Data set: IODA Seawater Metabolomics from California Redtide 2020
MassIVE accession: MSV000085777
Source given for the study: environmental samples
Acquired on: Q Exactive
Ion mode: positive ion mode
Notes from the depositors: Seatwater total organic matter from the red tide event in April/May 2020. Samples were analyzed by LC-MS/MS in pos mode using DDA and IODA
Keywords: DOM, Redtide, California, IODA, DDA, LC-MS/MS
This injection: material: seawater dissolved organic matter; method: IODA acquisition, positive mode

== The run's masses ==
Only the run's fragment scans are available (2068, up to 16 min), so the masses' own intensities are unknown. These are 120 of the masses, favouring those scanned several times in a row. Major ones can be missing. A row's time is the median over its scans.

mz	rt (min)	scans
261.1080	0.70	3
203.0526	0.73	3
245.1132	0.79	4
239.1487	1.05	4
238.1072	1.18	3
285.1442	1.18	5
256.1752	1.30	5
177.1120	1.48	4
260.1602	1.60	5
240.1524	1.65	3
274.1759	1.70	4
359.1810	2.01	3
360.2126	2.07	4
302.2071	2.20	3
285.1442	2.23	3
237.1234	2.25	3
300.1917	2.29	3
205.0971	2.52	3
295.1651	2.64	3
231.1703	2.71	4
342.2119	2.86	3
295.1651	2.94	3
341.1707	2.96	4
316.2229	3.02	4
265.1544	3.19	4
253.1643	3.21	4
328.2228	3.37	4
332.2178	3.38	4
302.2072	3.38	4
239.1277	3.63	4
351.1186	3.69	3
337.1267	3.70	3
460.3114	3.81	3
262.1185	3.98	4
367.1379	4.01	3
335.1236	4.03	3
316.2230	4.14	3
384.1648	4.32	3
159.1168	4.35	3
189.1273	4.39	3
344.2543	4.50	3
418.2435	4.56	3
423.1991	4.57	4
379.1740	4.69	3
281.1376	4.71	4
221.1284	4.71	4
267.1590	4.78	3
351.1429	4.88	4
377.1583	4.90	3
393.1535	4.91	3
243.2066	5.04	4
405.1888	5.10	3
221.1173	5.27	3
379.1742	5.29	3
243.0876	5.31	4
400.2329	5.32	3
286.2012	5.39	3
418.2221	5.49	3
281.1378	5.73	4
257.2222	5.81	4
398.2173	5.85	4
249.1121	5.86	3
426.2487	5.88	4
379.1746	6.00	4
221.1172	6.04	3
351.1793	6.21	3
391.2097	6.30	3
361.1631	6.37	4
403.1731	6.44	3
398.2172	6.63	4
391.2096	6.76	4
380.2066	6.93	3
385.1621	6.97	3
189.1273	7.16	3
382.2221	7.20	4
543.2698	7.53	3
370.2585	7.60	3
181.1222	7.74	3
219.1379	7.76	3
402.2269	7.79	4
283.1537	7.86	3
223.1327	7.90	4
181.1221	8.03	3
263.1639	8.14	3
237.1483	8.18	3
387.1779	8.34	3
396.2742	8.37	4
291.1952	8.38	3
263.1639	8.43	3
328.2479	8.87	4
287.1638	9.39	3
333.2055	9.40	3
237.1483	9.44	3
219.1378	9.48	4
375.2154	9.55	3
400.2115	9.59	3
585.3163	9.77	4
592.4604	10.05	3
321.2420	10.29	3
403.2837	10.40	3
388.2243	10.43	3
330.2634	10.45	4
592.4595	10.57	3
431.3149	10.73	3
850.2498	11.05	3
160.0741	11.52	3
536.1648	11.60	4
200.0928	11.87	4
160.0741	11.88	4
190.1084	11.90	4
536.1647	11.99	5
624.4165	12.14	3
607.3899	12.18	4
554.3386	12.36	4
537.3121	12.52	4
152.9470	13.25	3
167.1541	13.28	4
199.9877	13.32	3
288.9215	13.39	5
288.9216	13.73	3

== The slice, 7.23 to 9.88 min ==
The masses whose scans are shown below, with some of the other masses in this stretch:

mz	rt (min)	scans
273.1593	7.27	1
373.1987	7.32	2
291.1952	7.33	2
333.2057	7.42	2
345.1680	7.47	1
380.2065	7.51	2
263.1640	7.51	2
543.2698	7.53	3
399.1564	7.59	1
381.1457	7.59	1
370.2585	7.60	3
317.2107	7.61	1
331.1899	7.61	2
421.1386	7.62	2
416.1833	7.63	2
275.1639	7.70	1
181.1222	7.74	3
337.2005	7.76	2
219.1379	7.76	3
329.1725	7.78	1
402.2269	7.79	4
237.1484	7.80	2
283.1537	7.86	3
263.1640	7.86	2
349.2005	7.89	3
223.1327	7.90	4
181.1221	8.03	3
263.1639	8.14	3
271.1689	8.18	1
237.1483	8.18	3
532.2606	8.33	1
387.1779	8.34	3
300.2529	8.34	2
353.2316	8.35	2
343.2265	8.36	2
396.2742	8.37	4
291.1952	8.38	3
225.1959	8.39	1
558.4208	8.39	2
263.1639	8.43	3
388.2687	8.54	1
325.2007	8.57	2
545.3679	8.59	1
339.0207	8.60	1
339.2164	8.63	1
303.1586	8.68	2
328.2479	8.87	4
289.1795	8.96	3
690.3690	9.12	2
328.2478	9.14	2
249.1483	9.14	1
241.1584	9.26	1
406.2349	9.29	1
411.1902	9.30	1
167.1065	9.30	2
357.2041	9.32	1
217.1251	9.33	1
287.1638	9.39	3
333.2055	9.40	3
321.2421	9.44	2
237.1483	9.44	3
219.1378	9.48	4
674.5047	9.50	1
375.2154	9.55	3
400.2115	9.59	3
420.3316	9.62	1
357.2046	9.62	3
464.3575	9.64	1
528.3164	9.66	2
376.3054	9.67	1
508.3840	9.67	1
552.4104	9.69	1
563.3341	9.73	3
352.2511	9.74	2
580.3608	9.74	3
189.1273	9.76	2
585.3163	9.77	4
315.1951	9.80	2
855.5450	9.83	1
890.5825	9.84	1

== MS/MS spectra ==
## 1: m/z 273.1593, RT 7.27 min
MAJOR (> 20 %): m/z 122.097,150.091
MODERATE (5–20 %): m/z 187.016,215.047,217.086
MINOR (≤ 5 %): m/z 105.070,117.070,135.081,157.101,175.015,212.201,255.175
Ion C16H21N2O2+, likely [M+H]+ of C16H20N2O2; structure open.
Fragment ions: m/z 122.097 C8H12N+; m/z 150.091 C9H12NO+

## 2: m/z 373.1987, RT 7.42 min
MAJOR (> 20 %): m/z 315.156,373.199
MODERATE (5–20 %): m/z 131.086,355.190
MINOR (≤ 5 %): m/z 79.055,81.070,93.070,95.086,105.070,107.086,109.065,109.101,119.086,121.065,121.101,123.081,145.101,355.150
Ion formula probably C20H30NaO5+.
Fragment ions: m/z 79.055 C6H7+; m/z 81.070 C6H9+; m/z 93.070 C7H9+; m/z 95.086 C7H11+; m/z 105.070 C8H9+; m/z 107.086 C8H11+; m/z 109.065 C7H9O+; m/z 109.101 C8H13+; m/z 119.086 C9H11+; m/z 121.065 C8H9O+; m/z 123.081 C8H11O+; m/z 315.156 C17H24NaO4+ (loss of C3H6O); m/z 355.190 C20H28NaO4+ (loss of H2O); m/z 373.199 C20H30NaO5+ precursor

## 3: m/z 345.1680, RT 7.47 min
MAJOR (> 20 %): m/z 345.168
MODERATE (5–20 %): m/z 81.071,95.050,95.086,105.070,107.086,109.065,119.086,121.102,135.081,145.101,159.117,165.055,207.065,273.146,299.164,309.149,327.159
Ion formula probably C18H26NaO5+.
Fragment ions: m/z 81.071 C6H9+; m/z 95.050 C6H7O+; m/z 95.086 C7H11+; m/z 105.070 C8H9+; m/z 107.086 C8H11+; m/z 109.065 C7H9O+; m/z 119.086 C9H11+; m/z 159.117 C12H15+; m/z 165.055 C9H9O3+; m/z 207.065 C11H11O4+; m/z 273.146 C15H22NaO3+ (loss of C3H4O2); m/z 345.168 C18H26NaO5+ precursor

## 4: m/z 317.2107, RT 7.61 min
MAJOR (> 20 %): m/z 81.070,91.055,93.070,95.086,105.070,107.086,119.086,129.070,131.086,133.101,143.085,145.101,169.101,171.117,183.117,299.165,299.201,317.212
Composition C20H29O3+; not identified further.
Fragment ions: m/z 81.070 C6H9+; m/z 91.055 C7H7+; m/z 93.070 C7H9+; m/z 95.086 C7H11+; m/z 105.070 C8H9+; m/z 107.086 C8H11+; m/z 119.086 C9H11+; m/z 129.070 C10H9+; m/z 143.085 C11H11+; m/z 169.101 C13H13+; m/z 171.117 C13H15+; m/z 183.117 C14H15+; m/z 299.201 C20H27O2+ (loss of H2O); m/z 317.212 C20H29O3+ precursor

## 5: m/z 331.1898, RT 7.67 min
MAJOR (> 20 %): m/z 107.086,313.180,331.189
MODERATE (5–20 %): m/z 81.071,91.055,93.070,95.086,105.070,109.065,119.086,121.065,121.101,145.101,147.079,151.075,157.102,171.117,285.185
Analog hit: 4-Androsten-11beta-ol-3,17-dione | CC12CC(O)C3C(CCC4=CC(=O)CCC43C)C1CCC2=O | [M+H]+ | delta +27.9949 | +CO. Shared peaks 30, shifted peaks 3. Likely C20H26O4, observed as [M+H]+. The formula is firmer than the structure.
Fragment ions: m/z 81.071 C6H9+; m/z 91.055 C7H7+; m/z 93.070 C7H9+; m/z 95.086 C7H11+; m/z 105.070 C8H9+; m/z 107.086 C8H11+; m/z 109.065 C7H9O+; m/z 119.086 C9H11+; m/z 121.065 C8H9O+; m/z 151.075 C9H11O2+; m/z 157.102 C12H13+; m/z 171.117 C13H15+; m/z 331.189 C20H27O4+ precursor

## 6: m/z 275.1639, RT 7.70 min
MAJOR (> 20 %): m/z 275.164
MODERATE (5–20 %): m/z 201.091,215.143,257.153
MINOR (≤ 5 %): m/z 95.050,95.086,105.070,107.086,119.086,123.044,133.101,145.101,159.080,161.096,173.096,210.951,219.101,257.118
Composition C17H23O3+; not identified further.
Fragment ions: m/z 95.050 C6H7O+; m/z 95.086 C7H11+; m/z 105.070 C8H9+; m/z 107.086 C8H11+; m/z 119.086 C9H11+; m/z 123.044 C7H7O2+; m/z 159.080 C11H11O+; m/z 161.096 C11H13O+; m/z 173.096 C12H13O+; m/z 201.091 C13H13O2+ (loss of C4H10O); m/z 215.143 C15H19O+ (loss of C2H4O2); m/z 219.101 C13H15O3+ (loss of C4H8); m/z 257.153 C17H21O2+ (loss of H2O); m/z 275.164 C17H23O3+ precursor

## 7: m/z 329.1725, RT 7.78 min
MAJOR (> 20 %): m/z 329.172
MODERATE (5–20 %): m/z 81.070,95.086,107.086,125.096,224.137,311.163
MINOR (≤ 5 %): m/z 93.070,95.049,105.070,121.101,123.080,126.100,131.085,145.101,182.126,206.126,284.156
Losses from the precursor: H2O to 311.163. Small ions: 125.096 C8H13O+, 123.080 C8H11O+, 107.086 C8H11+, 105.070 C8H9+, 95.086 C7H11+, 95.049 C6H7O+, 93.070 C7H9+, 81.070 C6H9+.

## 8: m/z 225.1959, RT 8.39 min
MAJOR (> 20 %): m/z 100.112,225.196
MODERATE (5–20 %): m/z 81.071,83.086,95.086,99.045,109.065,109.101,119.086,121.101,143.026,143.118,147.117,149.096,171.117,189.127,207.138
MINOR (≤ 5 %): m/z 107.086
Tentatively Dicyclohexylurea, O=C(NC1CCCCC1)NC1CCCCC1 (C13H24N2O, [M+H]+).
Fragment ions: m/z 81.071 C6H9+; m/z 83.086 C6H11+; m/z 95.086 C7H11+; m/z 100.112 C6H14N+; m/z 107.086 C8H11+; m/z 109.065 C7H9O+; m/z 109.101 C8H13+; m/z 119.086 C9H11+; m/z 143.118 C7H15N2O+ (loss of C6H10); m/z 147.117 C11H15+; m/z 225.196 C13H25N2O+ precursor
Ranked candidates for C13H24N2O [M+H]+: Dicyclohexylurea, O=C(NC1CCCCC1)NC1CCCCC1 0.68; other 0.32

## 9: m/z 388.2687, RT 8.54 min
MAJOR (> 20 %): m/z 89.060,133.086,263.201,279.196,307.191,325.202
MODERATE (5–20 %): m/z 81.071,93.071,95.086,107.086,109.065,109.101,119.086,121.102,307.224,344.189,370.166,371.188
Tentative formulas, best first: C20H38NO6+, score 0.75. If C20H38NO6+: assigned product ions: 325.202 C18H29O5+, 307.191 C18H27O4+, 279.196 C17H27O3+, 263.201 C17H27O2+, 119.086 C9H11+, 109.101 C8H13+, 109.065 C7H9O+, 107.086 C8H11+, 95.086 C7H11+, 93.071 C7H9+, 89.060 C4H9O2+, 81.071 C6H9+.

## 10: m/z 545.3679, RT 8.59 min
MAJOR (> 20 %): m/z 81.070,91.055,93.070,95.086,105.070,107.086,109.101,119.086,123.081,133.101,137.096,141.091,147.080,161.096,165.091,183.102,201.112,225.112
Tentative formulas, best first: C29H53O9+, score 0.84. If right, neutral C29H52O9, [M+H]+. If C29H53O9+: peaks explained: 225.112 C12H17O4+, 201.112 C10H17O4+, 183.102 C10H15O3+, 165.091 C10H13O2+, 161.096 C11H13O+, 147.080 C10H11O+, 141.091 C8H13O2+, 137.096 C9H13O+, 123.081 C8H11O+, 119.086 C9H11+, 109.101 C8H13+, 107.086 C8H11+, 105.070 C8H9+, 95.086 C7H11+, 93.070 C7H9+, 91.055 C7H7+, 81.070 C6H9+.

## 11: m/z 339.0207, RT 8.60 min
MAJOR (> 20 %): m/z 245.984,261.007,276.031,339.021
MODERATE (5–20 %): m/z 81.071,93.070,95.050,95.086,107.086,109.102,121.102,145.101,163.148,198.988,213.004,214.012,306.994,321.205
Small ions: 109.102 C8H13+, 107.086 C8H11+, 95.086 C7H11+, 95.050 C6H7O+, 93.070 C7H9+, 81.071 C6H9+.

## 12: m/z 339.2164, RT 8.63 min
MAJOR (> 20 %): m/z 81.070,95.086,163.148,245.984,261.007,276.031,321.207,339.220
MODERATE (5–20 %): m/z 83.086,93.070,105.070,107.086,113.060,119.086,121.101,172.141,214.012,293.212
Composition C19H31O5+; not identified further.
Fragment ions: m/z 81.070 C6H9+; m/z 83.086 C6H11+; m/z 93.070 C7H9+; m/z 95.086 C7H11+; m/z 105.070 C8H9+; m/z 107.086 C8H11+; m/z 113.060 C6H9O2+; m/z 119.086 C9H11+; m/z 163.148 C12H19+; m/z 293.212 C18H29O3+ (loss of CH2O2); m/z 321.207 C19H29O4+ (loss of H2O); m/z 339.220 C19H31O5+ precursor
Ranked candidates for C19H30O5 [M+H]+: Shiromodiol diacetate, CC(=O)OC1CC(C)=CCCC2(C)OC2C(OC(C)=O)C1C(C)C 0.10; other 0.90

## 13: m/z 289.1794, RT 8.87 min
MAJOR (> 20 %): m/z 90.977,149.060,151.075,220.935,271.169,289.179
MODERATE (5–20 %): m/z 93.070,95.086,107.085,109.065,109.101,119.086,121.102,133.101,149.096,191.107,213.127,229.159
Composition C18H25O3+; not identified further.
Fragment ions: m/z 93.070 C7H9+; m/z 95.086 C7H11+; m/z 107.085 C8H11+; m/z 109.065 C7H9O+; m/z 109.101 C8H13+; m/z 119.086 C9H11+; m/z 149.060 C9H9O2+; m/z 149.096 C10H13O+; m/z 151.075 C9H11O2+; m/z 191.107 C12H15O2+ (loss of C6H10O); m/z 213.127 C15H17O+ (loss of C3H8O2); m/z 229.159 C16H21O+ (loss of C2H4O2); m/z 271.169 C18H23O2+ (loss of H2O); m/z 289.179 C18H25O3+ precursor
Ranked candidates for C18H24O3 [M+H]+: CC(C=CC1(O)C(C)=C(C2CC2)C(=O)CC1(C)C)=CC=O 0.07; Hynapene B, CC1=C(C=CC=CC(=O)O)C2C(C)CC(C)CC2CC1=O 0.04; other 0.89

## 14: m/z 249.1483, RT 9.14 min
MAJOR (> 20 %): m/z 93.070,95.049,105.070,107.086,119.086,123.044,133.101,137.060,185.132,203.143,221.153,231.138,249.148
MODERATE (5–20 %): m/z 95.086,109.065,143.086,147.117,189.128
Ion C15H21O3+, likely [M+H]+ of C15H20O3; structure open.
Fragment ions: m/z 93.070 C7H9+; m/z 95.049 C6H7O+; m/z 95.086 C7H11+; m/z 105.070 C8H9+; m/z 107.086 C8H11+; m/z 109.065 C7H9O+; m/z 119.086 C9H11+; m/z 123.044 C7H7O2+; m/z 137.060 C8H9O2+; m/z 143.086 C11H11+; m/z 147.117 C11H15+; m/z 185.132 C14H17+ (loss of CH2O2 + H2O); m/z 189.128 C13H17O+ (loss of C2H4O2); m/z 203.143 C14H19O+ (loss of CH2O2); m/z 231.138 C15H19O2+ (loss of H2O); m/z 249.148 C15H21O3+ precursor

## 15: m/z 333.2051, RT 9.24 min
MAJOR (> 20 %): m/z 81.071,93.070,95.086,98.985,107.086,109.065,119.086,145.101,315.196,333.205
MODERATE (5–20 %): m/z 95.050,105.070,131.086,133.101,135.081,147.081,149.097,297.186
Composition C20H29O4+; not identified further.
Fragment ions: m/z 81.071 C6H9+; m/z 93.070 C7H9+; m/z 95.050 C6H7O+; m/z 95.086 C7H11+; m/z 105.070 C8H9+; m/z 107.086 C8H11+; m/z 109.065 C7H9O+; m/z 119.086 C9H11+; m/z 147.081 C10H11O+; m/z 149.097 C10H13O+; m/z 297.186 C20H25O2+ (loss of 2 H2O); m/z 315.196 C20H27O3+ (loss of H2O); m/z 333.205 C20H29O4+ precursor

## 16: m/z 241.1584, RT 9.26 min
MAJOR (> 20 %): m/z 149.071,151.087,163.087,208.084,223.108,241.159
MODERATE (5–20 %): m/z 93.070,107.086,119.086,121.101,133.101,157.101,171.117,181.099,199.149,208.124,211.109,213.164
Ion formula probably C17H21O+. Possibly formed in the source. Much of the strong signal is not assigned to this ion.

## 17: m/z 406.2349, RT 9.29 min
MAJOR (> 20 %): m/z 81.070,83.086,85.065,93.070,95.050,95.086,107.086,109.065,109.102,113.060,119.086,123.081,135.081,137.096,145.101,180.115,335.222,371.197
Ion formula probably C20H37ClNO5+. This ion alone may not settle the call.
Fragment ions: m/z 81.070 C6H9+; m/z 83.086 C6H11+; m/z 85.065 C5H9O+; m/z 93.070 C7H9+; m/z 95.050 C6H7O+; m/z 95.086 C7H11+; m/z 107.086 C8H11+; m/z 109.065 C7H9O+; m/z 109.102 C8H13+; m/z 113.060 C6H9O2+; m/z 119.086 C9H11+; m/z 123.081 C8H11O+; m/z 137.096 C9H13O+; m/z 180.115 C8H19ClNO+

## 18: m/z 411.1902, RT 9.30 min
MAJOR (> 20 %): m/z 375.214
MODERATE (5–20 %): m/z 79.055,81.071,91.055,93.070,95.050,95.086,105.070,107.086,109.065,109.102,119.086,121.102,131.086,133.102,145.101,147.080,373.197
Ion C20H33ClNaO5+, likely [M+Na]+ of C20H33ClO5; structure open.
Fragment ions: m/z 79.055 C6H7+; m/z 81.071 C6H9+; m/z 91.055 C7H7+; m/z 93.070 C7H9+; m/z 95.050 C6H7O+; m/z 95.086 C7H11+; m/z 105.070 C8H9+; m/z 107.086 C8H11+; m/z 109.065 C7H9O+; m/z 109.102 C8H13+; m/z 119.086 C9H11+; m/z 375.214 C20H32NaO5+ (loss of HCl)

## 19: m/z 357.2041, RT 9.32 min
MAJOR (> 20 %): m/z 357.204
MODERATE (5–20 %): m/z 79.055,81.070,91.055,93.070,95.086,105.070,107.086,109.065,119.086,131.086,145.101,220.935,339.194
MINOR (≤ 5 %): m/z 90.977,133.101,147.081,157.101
Losses from the precursor: H2O to 339.194. Small ions: 157.101 C12H13+, 119.086 C9H11+, 109.065 C7H9O+, 107.086 C8H11+, 105.070 C8H9+, 95.086 C7H11+, 93.070 C7H9+, 91.055 C7H7+, 81.070 C6H9+, 79.055 C6H7+. Tentative formulas, best first: C15H34O7P+, score 0.18.

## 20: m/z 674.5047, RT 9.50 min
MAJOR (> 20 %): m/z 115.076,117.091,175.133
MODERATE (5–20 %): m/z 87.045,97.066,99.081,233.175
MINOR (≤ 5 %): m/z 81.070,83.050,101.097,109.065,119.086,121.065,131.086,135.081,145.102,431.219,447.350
Tentatively PPG (11), CC(O)COC(C)COC(C)COC(C)COC(C)COC(C)COC(C)COC(C)COC(C)COC(C)COC(C)CO (C33H68O12, [M+NH4]+). Likely class: Organooxygen compounds.
Fragment ions: m/z 87.045 C4H7O2+; m/z 97.066 C6H9O+; m/z 99.081 C6H11O+; m/z 115.076 C6H11O2+; m/z 117.091 C6H13O2+; m/z 121.065 C8H9O+; m/z 175.133 C9H19O3+; m/z 233.175 C12H25O4+
Ranked candidates for C33H68O12 [M+NH4]+: PPG (11), CC(O)COC(C)COC(C)COC(C)COC(C)COC(C)COC(C)COC(C)COC(C)COC(C)COC(C)CO 0.69; other 0.31

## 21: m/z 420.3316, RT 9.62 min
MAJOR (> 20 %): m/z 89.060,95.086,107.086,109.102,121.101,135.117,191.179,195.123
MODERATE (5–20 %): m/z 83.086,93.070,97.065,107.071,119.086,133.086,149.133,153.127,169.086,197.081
Ion C22H46NO6+, likely [M+NH4]+ of C22H42O6; structure open.
Fragment ions: m/z 83.086 C6H11+; m/z 93.070 C7H9+; m/z 95.086 C7H11+; m/z 97.065 C6H9O+; m/z 107.071 C4H11O3+; m/z 107.086 C8H11+; m/z 109.102 C8H13+; m/z 119.086 C9H11+; m/z 135.117 C10H15+; m/z 149.133 C11H17+; m/z 153.127 C10H17O+; m/z 169.086 C9H13O3+; m/z 191.179 C14H23+; m/z 195.123 C8H19O5+; m/z 197.081 C10H13O4+

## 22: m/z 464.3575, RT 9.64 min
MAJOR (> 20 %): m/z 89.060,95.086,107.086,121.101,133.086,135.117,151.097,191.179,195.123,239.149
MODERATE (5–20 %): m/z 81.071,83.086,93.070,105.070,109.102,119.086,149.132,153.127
Ion C24H50NO7+, likely [M+NH4]+ of C24H46O7; structure open.
Fragment ions: m/z 81.071 C6H9+; m/z 83.086 C6H11+; m/z 93.070 C7H9+; m/z 95.086 C7H11+; m/z 105.070 C8H9+; m/z 107.086 C8H11+; m/z 109.102 C8H13+; m/z 119.086 C9H11+; m/z 135.117 C10H15+; m/z 149.132 C11H17+; m/z 151.097 C6H15O4+; m/z 153.127 C10H17O+; m/z 191.179 C14H23+; m/z 195.123 C8H19O5+; m/z 239.149 C10H23O6+

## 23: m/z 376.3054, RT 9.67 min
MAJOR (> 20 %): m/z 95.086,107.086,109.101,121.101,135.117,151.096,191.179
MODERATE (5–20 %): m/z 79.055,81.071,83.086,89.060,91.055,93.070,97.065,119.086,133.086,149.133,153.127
Ion C20H42NO5+, likely [M+NH4]+ of C20H38O5; structure open.
Fragment ions: m/z 79.055 C6H7+; m/z 81.071 C6H9+; m/z 83.086 C6H11+; m/z 91.055 C7H7+; m/z 93.070 C7H9+; m/z 95.086 C7H11+; m/z 97.065 C6H9O+; m/z 107.086 C8H11+; m/z 109.101 C8H13+; m/z 119.086 C9H11+; m/z 135.117 C10H15+; m/z 149.133 C11H17+; m/z 151.096 C6H15O4+; m/z 153.127 C10H17O+; m/z 191.179 C14H23+

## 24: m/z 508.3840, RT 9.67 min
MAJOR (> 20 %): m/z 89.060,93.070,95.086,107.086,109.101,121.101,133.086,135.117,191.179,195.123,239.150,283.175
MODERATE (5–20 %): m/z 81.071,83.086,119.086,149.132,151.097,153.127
Ion C26H54NO8+, likely [M+NH4]+ of C26H50O8; structure open.
Fragment ions: m/z 81.071 C6H9+; m/z 83.086 C6H11+; m/z 89.060 C4H9O2+; m/z 93.070 C7H9+; m/z 95.086 C7H11+; m/z 107.086 C8H11+; m/z 109.101 C8H13+; m/z 119.086 C9H11+; m/z 135.117 C10H15+; m/z 149.132 C11H17+; m/z 151.097 C6H15O4+; m/z 153.127 C10H17O+; m/z 191.179 C14H23+; m/z 195.123 C8H19O5+; m/z 239.150 C10H23O6+; m/z 283.175 C12H27O7+

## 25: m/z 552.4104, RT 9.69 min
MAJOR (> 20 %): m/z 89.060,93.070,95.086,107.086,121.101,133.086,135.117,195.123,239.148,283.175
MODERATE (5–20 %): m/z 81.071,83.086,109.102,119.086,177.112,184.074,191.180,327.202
Ion formula probably C28H58NO9+.
Fragment ions: m/z 81.071 C6H9+; m/z 83.086 C6H11+; m/z 89.060 C4H9O2+; m/z 93.070 C7H9+; m/z 95.086 C7H11+; m/z 107.086 C8H11+; m/z 109.102 C8H13+; m/z 119.086 C9H11+; m/z 135.117 C10H15+; m/z 177.112 C8H17O4+; m/z 191.180 C14H23+; m/z 195.123 C8H19O5+; m/z 239.148 C10H23O6+; m/z 283.175 C12H27O7+; m/z 327.202 C14H31O8+

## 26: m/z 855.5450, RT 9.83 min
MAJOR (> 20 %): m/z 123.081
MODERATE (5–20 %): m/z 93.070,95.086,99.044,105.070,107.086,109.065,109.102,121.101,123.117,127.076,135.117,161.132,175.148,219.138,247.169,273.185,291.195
Small ions: 161.132 C12H17+, 135.117 C10H15+, 127.076 C7H11O2+, 123.117 C9H15+, 123.081 C8H11O+, 109.102 C8H13+, 109.065 C7H9O+, 107.086 C8H11+, 105.070 C8H9+, 99.044 C5H7O2+, 95.086 C7H11+, 93.070 C7H9+.

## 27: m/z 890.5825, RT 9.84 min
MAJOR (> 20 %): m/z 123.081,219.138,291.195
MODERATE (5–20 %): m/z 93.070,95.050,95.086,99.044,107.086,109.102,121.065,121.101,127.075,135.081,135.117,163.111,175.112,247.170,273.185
Small ions: 135.117 C10H15+, 127.075 C7H11O2+, 123.081 C8H11O+, 121.065 C8H9O+, 109.102 C8H13+, 107.086 C8H11+, 99.044 C5H7O2+, 95.086 C7H11+, 95.050 C6H7O+, 93.070 C7H9+.

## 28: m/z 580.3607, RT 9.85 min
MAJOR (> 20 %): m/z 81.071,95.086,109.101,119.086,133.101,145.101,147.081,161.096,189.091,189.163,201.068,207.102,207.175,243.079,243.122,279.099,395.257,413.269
Tentative formulas, best first: C28H55NO9P+, score 0.80; C33H51NNaO6+, score 0.08. If right, neutral C28H54NO9P, [M+H]+. If C28H55NO9P+: fragment formulas: 413.269 C26H37O4+, 395.257 C19H40O6P+, 279.099 C11H20O6P+, 243.122 C12H19O5+, 243.079 C11H16O4P+, 207.175 C14H23O+, 207.102 C12H15O3+, 201.068 C9H14O3P+, 189.163 C14H21+, 189.091 C12H13O2+, 161.096 C11H13O+, 147.081 C10H11O+, 119.086 C9H11+, 109.101 C8H13+, 95.086 C7H11+, 81.071 C6H9+.

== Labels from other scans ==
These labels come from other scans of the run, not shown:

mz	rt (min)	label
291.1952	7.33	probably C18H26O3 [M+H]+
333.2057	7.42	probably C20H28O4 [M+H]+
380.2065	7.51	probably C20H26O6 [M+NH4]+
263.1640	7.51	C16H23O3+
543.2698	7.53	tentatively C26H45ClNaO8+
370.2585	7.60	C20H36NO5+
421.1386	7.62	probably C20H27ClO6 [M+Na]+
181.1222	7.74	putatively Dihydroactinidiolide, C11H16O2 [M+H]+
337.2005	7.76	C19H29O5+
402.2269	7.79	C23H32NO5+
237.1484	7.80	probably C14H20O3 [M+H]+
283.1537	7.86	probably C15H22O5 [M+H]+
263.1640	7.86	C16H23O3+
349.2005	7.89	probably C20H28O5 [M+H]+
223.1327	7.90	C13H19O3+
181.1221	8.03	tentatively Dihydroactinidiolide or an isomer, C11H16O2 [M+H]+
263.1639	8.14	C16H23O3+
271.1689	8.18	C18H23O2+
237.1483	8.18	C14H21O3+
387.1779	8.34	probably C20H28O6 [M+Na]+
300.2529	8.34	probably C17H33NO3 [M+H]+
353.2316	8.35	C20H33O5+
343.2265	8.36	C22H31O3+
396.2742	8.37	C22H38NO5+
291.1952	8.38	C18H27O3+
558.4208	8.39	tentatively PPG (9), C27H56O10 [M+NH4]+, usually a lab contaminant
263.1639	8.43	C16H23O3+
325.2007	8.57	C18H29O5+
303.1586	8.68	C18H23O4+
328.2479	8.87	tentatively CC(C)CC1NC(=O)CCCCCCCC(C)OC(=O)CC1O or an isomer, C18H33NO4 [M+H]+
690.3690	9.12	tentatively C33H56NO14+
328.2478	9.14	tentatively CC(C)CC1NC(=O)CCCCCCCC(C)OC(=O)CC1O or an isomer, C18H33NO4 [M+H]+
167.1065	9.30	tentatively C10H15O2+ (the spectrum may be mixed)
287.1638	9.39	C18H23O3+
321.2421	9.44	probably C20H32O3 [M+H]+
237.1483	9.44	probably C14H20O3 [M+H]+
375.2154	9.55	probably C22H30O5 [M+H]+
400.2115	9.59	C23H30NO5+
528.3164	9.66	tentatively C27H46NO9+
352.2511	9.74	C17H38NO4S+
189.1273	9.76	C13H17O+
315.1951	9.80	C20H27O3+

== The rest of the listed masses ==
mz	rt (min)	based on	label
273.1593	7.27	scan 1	probably C16H20N2O2 [M+H]+
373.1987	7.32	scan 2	tentatively C20H30NaO5+
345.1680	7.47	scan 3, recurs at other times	tentatively C18H26NaO5+ (perhaps background, or a peak's tail)
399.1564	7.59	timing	probably [M+H]+ of the molecule that gives 421.1386 (C20H27ClO6)
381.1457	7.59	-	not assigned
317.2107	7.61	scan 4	C20H29O3+
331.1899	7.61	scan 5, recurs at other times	probably C20H26O4 [M+H]+ (perhaps background, or a peak's tail)
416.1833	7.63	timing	probably [M+NH4]+ of the molecule that gives 421.1386 (C20H27ClO6)
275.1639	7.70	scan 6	C17H23O3+
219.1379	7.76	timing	probably [M+H-H2O]+ of the molecule that gives 237.1484 (C14H20O3)
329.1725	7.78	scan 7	not assigned
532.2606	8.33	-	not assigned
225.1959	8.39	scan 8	tentatively Dicyclohexylurea, C13H24N2O [M+H]+, usually a lab contaminant
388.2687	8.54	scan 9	not assigned
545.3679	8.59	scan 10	not assigned
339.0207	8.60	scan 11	not assigned
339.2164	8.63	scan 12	C19H31O5+
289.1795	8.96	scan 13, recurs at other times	C18H25O3+ (perhaps background, or a peak's tail)
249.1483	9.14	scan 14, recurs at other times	probably C15H20O3 [M+H]+ (perhaps background, or a peak's tail)
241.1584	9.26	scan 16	tentatively C17H21O+ (the spectrum may be mixed)
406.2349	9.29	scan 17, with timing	probably [M+NH4]+ of the molecule that gives 411.1902 (C20H33ClO5)
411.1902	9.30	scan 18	probably C20H33ClO5 [M+Na]+
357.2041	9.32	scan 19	not assigned
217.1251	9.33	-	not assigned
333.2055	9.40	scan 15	C20H29O4+
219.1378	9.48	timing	probably [M+H-H2O]+ of the molecule that gives 237.1483 (C14H20O3)
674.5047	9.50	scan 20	tentatively PPG (11), C33H68O12 [M+NH4]+, usually a lab contaminant
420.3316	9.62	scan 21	probably C22H42O6 [M+NH4]+, in a PEG-type series, so probably a contaminant
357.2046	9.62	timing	probably [M+H-H2O]+ of the molecule that gives 375.2154 (C22H30O5)
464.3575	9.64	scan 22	probably C24H46O7 [M+NH4]+, in a PEG-type series, so probably a contaminant
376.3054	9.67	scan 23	probably C20H38O5 [M+NH4]+, in a PEG-type series, so probably a contaminant
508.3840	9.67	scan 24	probably C26H50O8 [M+NH4]+, in a PEG-type series, so probably a contaminant
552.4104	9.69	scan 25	tentatively C28H58NO9+, in a PEG-type series, so probably a contaminant
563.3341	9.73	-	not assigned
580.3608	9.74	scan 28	not assigned
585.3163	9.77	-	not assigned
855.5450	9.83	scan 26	not assigned
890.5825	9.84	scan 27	not assigned

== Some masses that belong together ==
- At 7.62 min, 3 masses probably come from one molecule, C20H27ClO6: 421.1386 [M+Na]+, 399.1564 [M+H]+ and 416.1833 [M+NH4]+.
- At 7.80 min, 2 masses probably come from one molecule, C14H20O3: 237.1484 [M+H]+ and 219.1379 [M+H-H2O]+.
- At 9.30 min, 2 masses probably come from one molecule, C20H33ClO5: 411.1902 [M+Na]+ and 406.2349 [M+NH4]+.
- At 9.44 min, 2 masses probably come from one molecule, C14H20O3: 237.1483 [M+H]+ and 219.1378 [M+H-H2O]+.
- At 9.55 min, 2 masses probably come from one molecule, C22H30O5: 375.2154 [M+H]+ and 357.2046 [M+H-H2O]+.